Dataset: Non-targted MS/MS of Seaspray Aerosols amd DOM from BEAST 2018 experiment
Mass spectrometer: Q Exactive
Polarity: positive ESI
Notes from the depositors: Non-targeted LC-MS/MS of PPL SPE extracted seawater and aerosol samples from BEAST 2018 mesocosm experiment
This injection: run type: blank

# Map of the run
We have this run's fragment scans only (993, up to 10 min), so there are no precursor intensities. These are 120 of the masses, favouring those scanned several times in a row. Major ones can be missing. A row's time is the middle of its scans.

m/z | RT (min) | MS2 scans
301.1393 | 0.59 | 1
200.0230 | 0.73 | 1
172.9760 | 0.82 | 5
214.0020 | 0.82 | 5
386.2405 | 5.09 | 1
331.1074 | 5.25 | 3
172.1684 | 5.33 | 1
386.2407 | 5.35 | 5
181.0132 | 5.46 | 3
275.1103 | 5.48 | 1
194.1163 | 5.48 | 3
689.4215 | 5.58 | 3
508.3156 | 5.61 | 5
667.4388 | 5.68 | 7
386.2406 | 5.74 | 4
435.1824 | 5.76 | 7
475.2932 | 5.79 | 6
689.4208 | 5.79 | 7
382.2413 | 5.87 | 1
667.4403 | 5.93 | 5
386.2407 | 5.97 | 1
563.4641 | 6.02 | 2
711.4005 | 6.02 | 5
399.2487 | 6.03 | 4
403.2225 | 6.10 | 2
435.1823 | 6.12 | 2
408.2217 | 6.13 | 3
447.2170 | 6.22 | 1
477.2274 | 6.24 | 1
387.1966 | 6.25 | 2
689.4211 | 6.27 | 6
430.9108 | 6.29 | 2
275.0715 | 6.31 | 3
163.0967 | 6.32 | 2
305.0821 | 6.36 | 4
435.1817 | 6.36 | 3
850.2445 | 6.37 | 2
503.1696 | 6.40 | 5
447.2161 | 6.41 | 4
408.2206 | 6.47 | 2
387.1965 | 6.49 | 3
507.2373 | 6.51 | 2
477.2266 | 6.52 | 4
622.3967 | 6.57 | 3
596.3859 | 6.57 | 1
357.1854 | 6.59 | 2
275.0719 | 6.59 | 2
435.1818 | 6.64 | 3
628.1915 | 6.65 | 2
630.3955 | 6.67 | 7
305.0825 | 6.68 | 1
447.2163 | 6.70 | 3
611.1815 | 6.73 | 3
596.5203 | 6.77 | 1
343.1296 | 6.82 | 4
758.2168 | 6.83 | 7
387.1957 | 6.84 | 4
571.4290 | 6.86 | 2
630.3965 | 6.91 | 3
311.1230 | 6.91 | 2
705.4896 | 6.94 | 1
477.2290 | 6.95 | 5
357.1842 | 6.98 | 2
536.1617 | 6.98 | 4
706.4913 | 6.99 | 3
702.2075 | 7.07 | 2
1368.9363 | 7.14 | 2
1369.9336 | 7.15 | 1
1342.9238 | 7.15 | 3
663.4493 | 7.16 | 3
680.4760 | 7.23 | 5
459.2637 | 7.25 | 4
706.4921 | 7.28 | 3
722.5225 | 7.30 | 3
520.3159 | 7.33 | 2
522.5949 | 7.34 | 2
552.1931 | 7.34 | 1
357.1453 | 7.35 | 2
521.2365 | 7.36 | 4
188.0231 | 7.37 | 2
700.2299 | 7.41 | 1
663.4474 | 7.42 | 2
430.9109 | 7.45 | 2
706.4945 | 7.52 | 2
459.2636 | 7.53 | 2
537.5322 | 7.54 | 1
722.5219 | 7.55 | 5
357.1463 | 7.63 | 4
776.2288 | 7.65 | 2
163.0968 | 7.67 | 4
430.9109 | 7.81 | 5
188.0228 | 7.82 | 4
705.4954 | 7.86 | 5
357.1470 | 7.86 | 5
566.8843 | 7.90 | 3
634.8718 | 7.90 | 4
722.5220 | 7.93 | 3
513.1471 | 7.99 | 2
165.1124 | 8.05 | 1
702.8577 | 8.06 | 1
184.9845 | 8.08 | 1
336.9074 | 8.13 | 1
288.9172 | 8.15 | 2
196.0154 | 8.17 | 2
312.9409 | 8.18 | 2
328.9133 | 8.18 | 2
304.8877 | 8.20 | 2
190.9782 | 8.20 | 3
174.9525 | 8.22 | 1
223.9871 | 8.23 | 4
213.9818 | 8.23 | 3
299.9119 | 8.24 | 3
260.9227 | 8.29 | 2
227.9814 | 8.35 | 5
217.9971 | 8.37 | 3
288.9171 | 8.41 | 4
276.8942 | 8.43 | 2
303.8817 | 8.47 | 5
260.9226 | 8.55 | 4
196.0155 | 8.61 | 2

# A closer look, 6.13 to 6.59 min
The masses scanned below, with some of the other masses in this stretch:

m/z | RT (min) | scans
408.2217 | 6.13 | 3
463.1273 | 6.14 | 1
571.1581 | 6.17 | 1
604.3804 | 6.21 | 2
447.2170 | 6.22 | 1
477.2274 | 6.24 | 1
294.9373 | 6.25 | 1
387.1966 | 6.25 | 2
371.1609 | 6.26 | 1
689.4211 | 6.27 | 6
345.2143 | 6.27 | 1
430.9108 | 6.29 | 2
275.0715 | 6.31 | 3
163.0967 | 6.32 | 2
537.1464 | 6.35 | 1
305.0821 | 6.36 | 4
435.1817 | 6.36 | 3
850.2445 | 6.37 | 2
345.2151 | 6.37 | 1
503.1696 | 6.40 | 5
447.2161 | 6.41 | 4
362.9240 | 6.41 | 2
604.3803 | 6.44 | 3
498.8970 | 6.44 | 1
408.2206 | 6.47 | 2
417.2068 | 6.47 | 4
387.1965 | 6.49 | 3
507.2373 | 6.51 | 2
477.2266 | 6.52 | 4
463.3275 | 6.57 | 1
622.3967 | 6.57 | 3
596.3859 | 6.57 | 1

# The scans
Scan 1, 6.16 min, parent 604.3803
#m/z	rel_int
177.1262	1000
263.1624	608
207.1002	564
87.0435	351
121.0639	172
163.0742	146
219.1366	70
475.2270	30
Likely Cc1cc(CCC(=O)OCCOCCOCCOC(=O)CCc2cc(C)c(O)c(C(C)(C)C)c2)cc(C(C)(C)C)c1O (C34H50O8, [M+NH4]+). Likely class: Benzene and substituted derivatives.
Peak formulas, by exact mass: 263.1624: C16H23O3+ from *CCOC(=O)CCc1cc(C)c(O)c(C(C)(C)C)c1; 219.1366: C14H19O2+ from *C(=O)CCc1cc(C)c(O)c(C(C)(C)C)c1; 207.1002: C12H15O3+; 177.1262: C12H17O+ from *Cc1cc(C)c(O)c(C(C)(C)C)c1; 163.0742: C10H11O2+; 121.0639: C8H9O+; 87.0435: C4H7O2+
Ranked candidates for C34H50O8 [M+NH4]+: Cc1cc(CCC(=O)OCCOCCOCCOC(=O)CCc2cc(C)c(O)c(C(C)(C)C)c2)cc(C(C)(C)C)c1O: 0.85; none of these: 0.15

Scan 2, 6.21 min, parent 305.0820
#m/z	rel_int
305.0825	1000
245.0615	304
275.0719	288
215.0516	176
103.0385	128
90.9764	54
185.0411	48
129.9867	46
Tentative composition C10H18NaO9+.
Peak formulas, by exact mass: 305.0825: precursor; 275.0719: C9H16NaO8+; 245.0615: C8H14NaO7+; 215.0516: C7H12NaO6+; 185.0411: C6H10NaO5+; 103.0385: C4H7O3+

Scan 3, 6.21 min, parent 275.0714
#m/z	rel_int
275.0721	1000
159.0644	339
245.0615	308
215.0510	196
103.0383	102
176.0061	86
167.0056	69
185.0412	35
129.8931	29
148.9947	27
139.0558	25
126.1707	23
Tentative composition C9H16NaO8+.
Peak formulas, by exact mass: 275.0721: precursor; 245.0615: C8H14NaO7+; 215.0510: C7H12NaO6+; 185.0412: C6H10NaO5+; 159.0644: C7H11O4+; 103.0383: C4H7O3+
Ranked candidates for C9H16O8 [M+Na]+: acetyloxymethoxymethoxymethoxymethoxymethyl acetate, CC(=O)OCOCOCOCOCOC(C)=O: 0.28; none of these: 0.72

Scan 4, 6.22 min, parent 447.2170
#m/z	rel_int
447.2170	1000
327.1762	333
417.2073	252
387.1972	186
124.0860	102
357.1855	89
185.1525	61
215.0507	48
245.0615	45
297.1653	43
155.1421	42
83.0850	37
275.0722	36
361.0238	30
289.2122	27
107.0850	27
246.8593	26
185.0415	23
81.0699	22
Likely formula C19H36O10 ([M+Na]+, ion C19H36NaO10+). Another ion of the same compound would help confirm this.
Peak formulas, by exact mass: 447.2170: precursor; 417.2073: C18H34NaO9+; 387.1972: C17H32NaO8+; 357.1855: C16H30NaO7+; 327.1762: C15H28NaO6+; 297.1653: C14H26NaO5+; 289.2122: C17H30NaO2+; 275.0722: C9H16NaO8+; 245.0615: C8H14NaO7+; 215.0507: C7H12NaO6+; 185.1525: C11H21O2+; 185.0415: C6H10NaO5+; 155.1421: C10H19O+; 107.0850: C8H11+; 83.0850: C6H11+; 81.0699: C6H9+

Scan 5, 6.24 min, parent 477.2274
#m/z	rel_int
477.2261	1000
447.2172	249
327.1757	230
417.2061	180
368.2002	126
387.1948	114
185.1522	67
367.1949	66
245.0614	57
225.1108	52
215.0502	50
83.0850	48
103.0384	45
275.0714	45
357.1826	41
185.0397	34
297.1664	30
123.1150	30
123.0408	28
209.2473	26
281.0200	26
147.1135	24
Tentative composition C20H38NaO11+.
Peak formulas, by exact mass: 477.2261: precursor; 447.2172: C19H36NaO10+; 417.2061: C18H34NaO9+; 387.1948: C17H32NaO8+; 367.1949: C16H31O9+; 327.1757: C15H28NaO6+; 297.1664: C14H26NaO5+; 275.0714: C9H16NaO8+; 245.0614: C8H14NaO7+; 225.1108: C12H17O4+; 215.0502: C7H12NaO6+; 185.1522: C11H21O2+; 123.0408: C5H8NaO2+; 103.0384: C4H7O3+; 83.0850: C6H11+

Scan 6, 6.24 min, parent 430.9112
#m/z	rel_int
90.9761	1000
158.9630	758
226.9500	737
Reads as salt cluster ion.

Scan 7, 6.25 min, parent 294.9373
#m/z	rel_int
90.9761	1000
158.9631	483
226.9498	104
Reads as salt cluster ion.

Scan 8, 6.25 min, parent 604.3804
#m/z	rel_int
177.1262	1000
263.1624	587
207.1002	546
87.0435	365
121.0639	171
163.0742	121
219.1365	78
Likely Cc1cc(CCC(=O)OCCOCCOCCOC(=O)CCc2cc(C)c(O)c(C(C)(C)C)c2)cc(C(C)(C)C)c1O (C34H50O8, [M+NH4]+). Likely class: Benzene and substituted derivatives.
Peak formulas, by exact mass: 263.1624: C16H23O3+ from *CCOC(=O)CCc1cc(C)c(O)c(C(C)(C)C)c1; 219.1365: C14H19O2+ from *C(=O)CCc1cc(C)c(O)c(C(C)(C)C)c1; 207.1002: C12H15O3+; 177.1262: C12H17O+ from *Cc1cc(C)c(O)c(C(C)(C)C)c1; 163.0742: C10H11O2+; 121.0639: C8H9O+; 87.0435: C4H7O2+
Ranked candidates for C34H50O8 [M+NH4]+: Cc1cc(CCC(=O)OCCOCCOCCOC(=O)CCc2cc(C)c(O)c(C(C)(C)C)c2)cc(C(C)(C)C)c1O: 0.85; none of these: 0.15

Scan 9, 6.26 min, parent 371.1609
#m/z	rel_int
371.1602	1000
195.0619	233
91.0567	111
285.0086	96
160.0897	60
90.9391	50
Reads as siloxane background ion. A better scan would help confirm this.

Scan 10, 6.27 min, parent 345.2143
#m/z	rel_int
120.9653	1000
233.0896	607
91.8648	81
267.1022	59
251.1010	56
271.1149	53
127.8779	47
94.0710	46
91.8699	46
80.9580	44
The ion is C16H35NaO4P+.

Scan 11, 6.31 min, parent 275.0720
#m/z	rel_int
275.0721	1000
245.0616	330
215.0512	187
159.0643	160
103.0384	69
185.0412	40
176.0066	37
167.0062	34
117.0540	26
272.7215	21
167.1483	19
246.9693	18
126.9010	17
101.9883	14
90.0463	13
Tentative composition C9H16NaO8+.
Peak formulas, by exact mass: 275.0721: precursor; 245.0616: C8H14NaO7+; 215.0512: C7H12NaO6+; 185.0412: C6H10NaO5+; 159.0643: C7H11O4+; 117.0540: C5H9O3+; 103.0384: C4H7O3+
Ranked candidates for C9H16O8 [M+Na]+: acetyloxymethoxymethoxymethoxymethoxymethyl acetate, CC(=O)OCOCOCOCOCOC(C)=O: 0.28; none of these: 0.72

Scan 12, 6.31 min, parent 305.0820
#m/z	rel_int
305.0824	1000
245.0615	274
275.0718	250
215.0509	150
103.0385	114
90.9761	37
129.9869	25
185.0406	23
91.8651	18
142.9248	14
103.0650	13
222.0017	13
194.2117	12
Tentative composition C10H18NaO9+.
Peak formulas, by exact mass: 305.0824: precursor; 275.0718: C9H16NaO8+; 245.0615: C8H14NaO7+; 215.0509: C7H12NaO6+; 185.0406: C6H10NaO5+; 103.0385: C4H7O3+

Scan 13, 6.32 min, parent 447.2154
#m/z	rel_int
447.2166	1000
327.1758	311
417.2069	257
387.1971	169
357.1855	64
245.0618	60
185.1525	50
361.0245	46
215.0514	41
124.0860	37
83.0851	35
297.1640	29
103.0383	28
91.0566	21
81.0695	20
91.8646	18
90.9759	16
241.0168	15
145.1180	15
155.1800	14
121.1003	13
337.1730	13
Tentative composition C19H36NaO10+. Another ion of the same compound would help confirm this.
Peak formulas, by exact mass: 447.2166: precursor; 417.2069: C18H34NaO9+; 387.1971: C17H32NaO8+; 357.1855: C16H30NaO7+; 327.1758: C15H28NaO6+; 297.1640: C14H26NaO5+; 245.0618: C8H14NaO7+; 241.0168: C6H9O10+; 215.0514: C7H12NaO6+; 185.1525: C11H21O2+; 121.1003: C9H13+; 103.0383: C4H7O3+; 83.0851: C6H11+; 81.0695: C6H9+

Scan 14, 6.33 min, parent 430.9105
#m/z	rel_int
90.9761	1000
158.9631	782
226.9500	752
Reads as salt cluster ion.

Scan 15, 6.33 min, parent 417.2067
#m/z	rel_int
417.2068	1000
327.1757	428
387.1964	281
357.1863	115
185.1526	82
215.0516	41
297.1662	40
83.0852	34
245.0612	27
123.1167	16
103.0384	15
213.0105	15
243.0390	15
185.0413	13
Likely formula C18H34O9 ([M+Na]+, ion C18H34NaO9+). Another ion of the same compound would help confirm this.
Peak formulas, by exact mass: 417.2068: precursor; 387.1964: C17H32NaO8+; 357.1863: C16H30NaO7+; 327.1757: C15H28NaO6+; 245.0612: C8H14NaO7+; 215.0516: C7H12NaO6+; 185.1526: C11H21O2+; 83.0852: C6H11+

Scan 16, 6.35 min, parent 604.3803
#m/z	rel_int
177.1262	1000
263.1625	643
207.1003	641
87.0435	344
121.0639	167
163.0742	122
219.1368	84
Likely Cc1cc(CCC(=O)OCCOCCOCCOC(=O)CCc2cc(C)c(O)c(C(C)(C)C)c2)cc(C(C)(C)C)c1O (C34H50O8, [M+NH4]+). Likely class: Benzene and substituted derivatives.
Peak formulas, by exact mass: 263.1625: C16H23O3+ from *CCOC(=O)CCc1cc(C)c(O)c(C(C)(C)C)c1; 219.1368: C14H19O2+ from *C(=O)CCc1cc(C)c(O)c(C(C)(C)C)c1; 207.1003: C12H15O3+; 177.1262: C12H17O+ from *Cc1cc(C)c(O)c(C(C)(C)C)c1; 163.0742: C10H11O2+; 121.0639: C8H9O+; 87.0435: C4H7O2+
Ranked candidates for C34H50O8 [M+NH4]+: Cc1cc(CCC(=O)OCCOCCOCCOC(=O)CCc2cc(C)c(O)c(C(C)(C)C)c2)cc(C(C)(C)C)c1O: 0.85; none of these: 0.15

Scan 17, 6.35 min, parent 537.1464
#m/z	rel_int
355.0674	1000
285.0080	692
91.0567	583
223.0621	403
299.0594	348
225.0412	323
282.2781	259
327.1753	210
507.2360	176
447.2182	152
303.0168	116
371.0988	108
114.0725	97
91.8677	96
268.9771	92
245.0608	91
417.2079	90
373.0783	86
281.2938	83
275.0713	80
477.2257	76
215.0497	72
Reads as siloxane background ion.

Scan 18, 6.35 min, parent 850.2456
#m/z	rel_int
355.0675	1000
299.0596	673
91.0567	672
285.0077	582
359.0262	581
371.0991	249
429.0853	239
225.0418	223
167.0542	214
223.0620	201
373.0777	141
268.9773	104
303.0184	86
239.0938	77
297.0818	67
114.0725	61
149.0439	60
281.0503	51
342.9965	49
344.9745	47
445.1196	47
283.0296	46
Reads as siloxane background ion.

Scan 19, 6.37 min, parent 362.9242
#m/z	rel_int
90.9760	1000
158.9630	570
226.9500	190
Reads as salt cluster ion.

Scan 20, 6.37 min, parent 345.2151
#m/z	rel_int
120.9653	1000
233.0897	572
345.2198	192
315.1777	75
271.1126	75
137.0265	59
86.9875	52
Tentative composition C16H35NaO4P+.

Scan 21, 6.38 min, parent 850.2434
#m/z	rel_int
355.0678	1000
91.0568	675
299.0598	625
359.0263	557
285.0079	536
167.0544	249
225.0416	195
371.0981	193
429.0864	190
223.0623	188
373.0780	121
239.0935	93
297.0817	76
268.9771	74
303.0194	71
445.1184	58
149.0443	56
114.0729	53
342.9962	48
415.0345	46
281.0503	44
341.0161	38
Reads as siloxane background ion.

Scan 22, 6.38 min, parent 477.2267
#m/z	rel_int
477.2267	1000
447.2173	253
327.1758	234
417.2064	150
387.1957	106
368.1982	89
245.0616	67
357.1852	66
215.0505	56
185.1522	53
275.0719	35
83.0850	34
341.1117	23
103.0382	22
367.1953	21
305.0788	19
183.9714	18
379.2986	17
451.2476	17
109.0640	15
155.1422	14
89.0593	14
Tentative composition C20H38NaO11+.
Peak formulas, by exact mass: 477.2267: precursor; 447.2173: C19H36NaO10+; 417.2064: C18H34NaO9+; 387.1957: C17H32NaO8+; 367.1953: C16H31O9+; 357.1852: C16H30NaO7+; 327.1758: C15H28NaO6+; 275.0719: C9H16NaO8+; 245.0616: C8H14NaO7+; 215.0505: C7H12NaO6+; 185.1522: C11H21O2+; 155.1422: C10H19O+; 109.0640: C7H9O+; 103.0382: C4H7O3+; 89.0593: C4H9O2+; 83.0850: C6H11+

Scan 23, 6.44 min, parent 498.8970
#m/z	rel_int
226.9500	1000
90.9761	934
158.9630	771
Reads as salt cluster ion.

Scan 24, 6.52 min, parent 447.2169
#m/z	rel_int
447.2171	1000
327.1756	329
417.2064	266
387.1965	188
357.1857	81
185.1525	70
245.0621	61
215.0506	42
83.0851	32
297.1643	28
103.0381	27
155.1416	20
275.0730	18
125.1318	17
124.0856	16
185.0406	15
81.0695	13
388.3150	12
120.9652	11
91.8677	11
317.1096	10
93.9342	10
Tentative composition C19H36NaO10+. Another ion of the same compound would help confirm this.
Peak formulas, by exact mass: 447.2171: precursor; 417.2064: C18H34NaO9+; 387.1965: C17H32NaO8+; 357.1857: C16H30NaO7+; 327.1756: C15H28NaO6+; 297.1643: C14H26NaO5+; 275.0730: C9H16NaO8+; 245.0621: C8H14NaO7+; 215.0506: C7H12NaO6+; 185.1525: C11H21O2+; 185.0406: C6H10NaO5+; 155.1416: C10H19O+; 125.1318: C9H17+; 103.0381: C4H7O3+; 83.0851: C6H11+; 81.0695: C6H9+

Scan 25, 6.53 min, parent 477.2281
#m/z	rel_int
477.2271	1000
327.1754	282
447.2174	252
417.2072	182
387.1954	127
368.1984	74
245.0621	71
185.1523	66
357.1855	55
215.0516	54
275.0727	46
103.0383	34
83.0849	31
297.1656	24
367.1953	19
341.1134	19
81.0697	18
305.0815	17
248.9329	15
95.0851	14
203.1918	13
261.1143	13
Tentative composition C20H38NaO11+.
Peak formulas, by exact mass: 477.2271: precursor; 447.2174: C19H36NaO10+; 417.2072: C18H34NaO9+; 387.1954: C17H32NaO8+; 367.1953: C16H31O9+; 357.1855: C16H30NaO7+; 327.1754: C15H28NaO6+; 305.0815: C10H18NaO9+; 297.1656: C14H26NaO5+; 275.0727: C9H16NaO8+; 245.0621: C8H14NaO7+; 215.0516: C7H12NaO6+; 185.1523: C11H21O2+; 103.0383: C4H7O3+; 95.0851: C7H11+; 83.0849: C6H11+; 81.0697: C6H9+

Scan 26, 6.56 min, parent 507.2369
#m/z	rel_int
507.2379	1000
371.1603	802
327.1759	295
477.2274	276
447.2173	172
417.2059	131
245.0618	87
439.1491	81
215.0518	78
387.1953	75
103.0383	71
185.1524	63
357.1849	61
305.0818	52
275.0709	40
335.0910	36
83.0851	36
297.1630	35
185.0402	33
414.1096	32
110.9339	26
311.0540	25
Tentative composition C21H40NaO12+. Another ion of the same compound would help confirm this.
Peak formulas, by exact mass: 507.2379: precursor; 477.2274: C20H38NaO11+; 447.2173: C19H36NaO10+; 417.2059: C18H34NaO9+; 387.1953: C17H32NaO8+; 357.1849: C16H30NaO7+; 335.0910: C11H20NaO10+; 327.1759: C15H28NaO6+; 305.0818: C10H18NaO9+; 275.0709: C9H16NaO8+; 245.0618: C8H14NaO7+; 215.0518: C7H12NaO6+; 185.1524: C11H21O2+; 185.0402: C6H10NaO5+; 103.0383: C4H7O3+; 83.0851: C6H11+

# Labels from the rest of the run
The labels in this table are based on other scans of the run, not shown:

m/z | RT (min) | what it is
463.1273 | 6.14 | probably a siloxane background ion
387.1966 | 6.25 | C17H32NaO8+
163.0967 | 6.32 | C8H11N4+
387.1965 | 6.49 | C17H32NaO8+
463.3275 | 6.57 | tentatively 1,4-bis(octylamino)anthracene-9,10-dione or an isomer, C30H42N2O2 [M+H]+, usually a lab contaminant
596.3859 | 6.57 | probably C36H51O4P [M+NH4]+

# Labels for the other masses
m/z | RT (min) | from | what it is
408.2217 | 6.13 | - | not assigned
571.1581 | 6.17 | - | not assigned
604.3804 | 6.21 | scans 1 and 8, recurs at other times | likely Cc1cc(CCC(=O)OCCOCCOCCOC(=O)CCc2cc(C)c(O)c(C(C)(C)C)c2)cc(C(C)(C)C)c1O, C34H50O8 [M+NH4]+, usually a lab contaminant (perhaps background, or a peak's tail)
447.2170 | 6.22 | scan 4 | probably C19H36O10 [M+Na]+
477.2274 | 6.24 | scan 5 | tentatively C20H38NaO11+
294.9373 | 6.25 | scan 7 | probably a salt cluster ion
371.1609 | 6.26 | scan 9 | probably a siloxane background ion
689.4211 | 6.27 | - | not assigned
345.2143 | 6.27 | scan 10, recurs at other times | probably C16H35NaO4P+ (perhaps background, or a peak's tail)
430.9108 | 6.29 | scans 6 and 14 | probably a salt cluster ion
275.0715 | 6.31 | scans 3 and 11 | tentatively C9H16NaO8+
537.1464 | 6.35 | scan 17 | probably a siloxane background ion
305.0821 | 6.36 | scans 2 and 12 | tentatively C10H18NaO9+
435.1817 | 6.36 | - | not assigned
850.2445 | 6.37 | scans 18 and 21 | probably a siloxane background ion
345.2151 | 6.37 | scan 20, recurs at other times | tentatively C16H35NaO4P+ (perhaps background, or a peak's tail)
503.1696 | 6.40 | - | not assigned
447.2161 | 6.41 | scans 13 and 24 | tentatively C19H36NaO10+
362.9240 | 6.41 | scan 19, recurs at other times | probably a salt cluster ion (perhaps background, or a peak's tail)
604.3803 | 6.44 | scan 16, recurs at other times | likely Cc1cc(CCC(=O)OCCOCCOCCOC(=O)CCc2cc(C)c(O)c(C(C)(C)C)c2)cc(C(C)(C)C)c1O, C34H50O8 [M+NH4]+, usually a lab contaminant (perhaps background, or a peak's tail)
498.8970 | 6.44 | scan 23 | probably a salt cluster ion
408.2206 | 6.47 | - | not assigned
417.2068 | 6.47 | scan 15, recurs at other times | probably C18H34O9 [M+Na]+ (perhaps background, or a peak's tail)
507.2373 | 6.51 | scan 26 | tentatively C21H40NaO12+
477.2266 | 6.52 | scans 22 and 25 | tentatively C20H38NaO11+
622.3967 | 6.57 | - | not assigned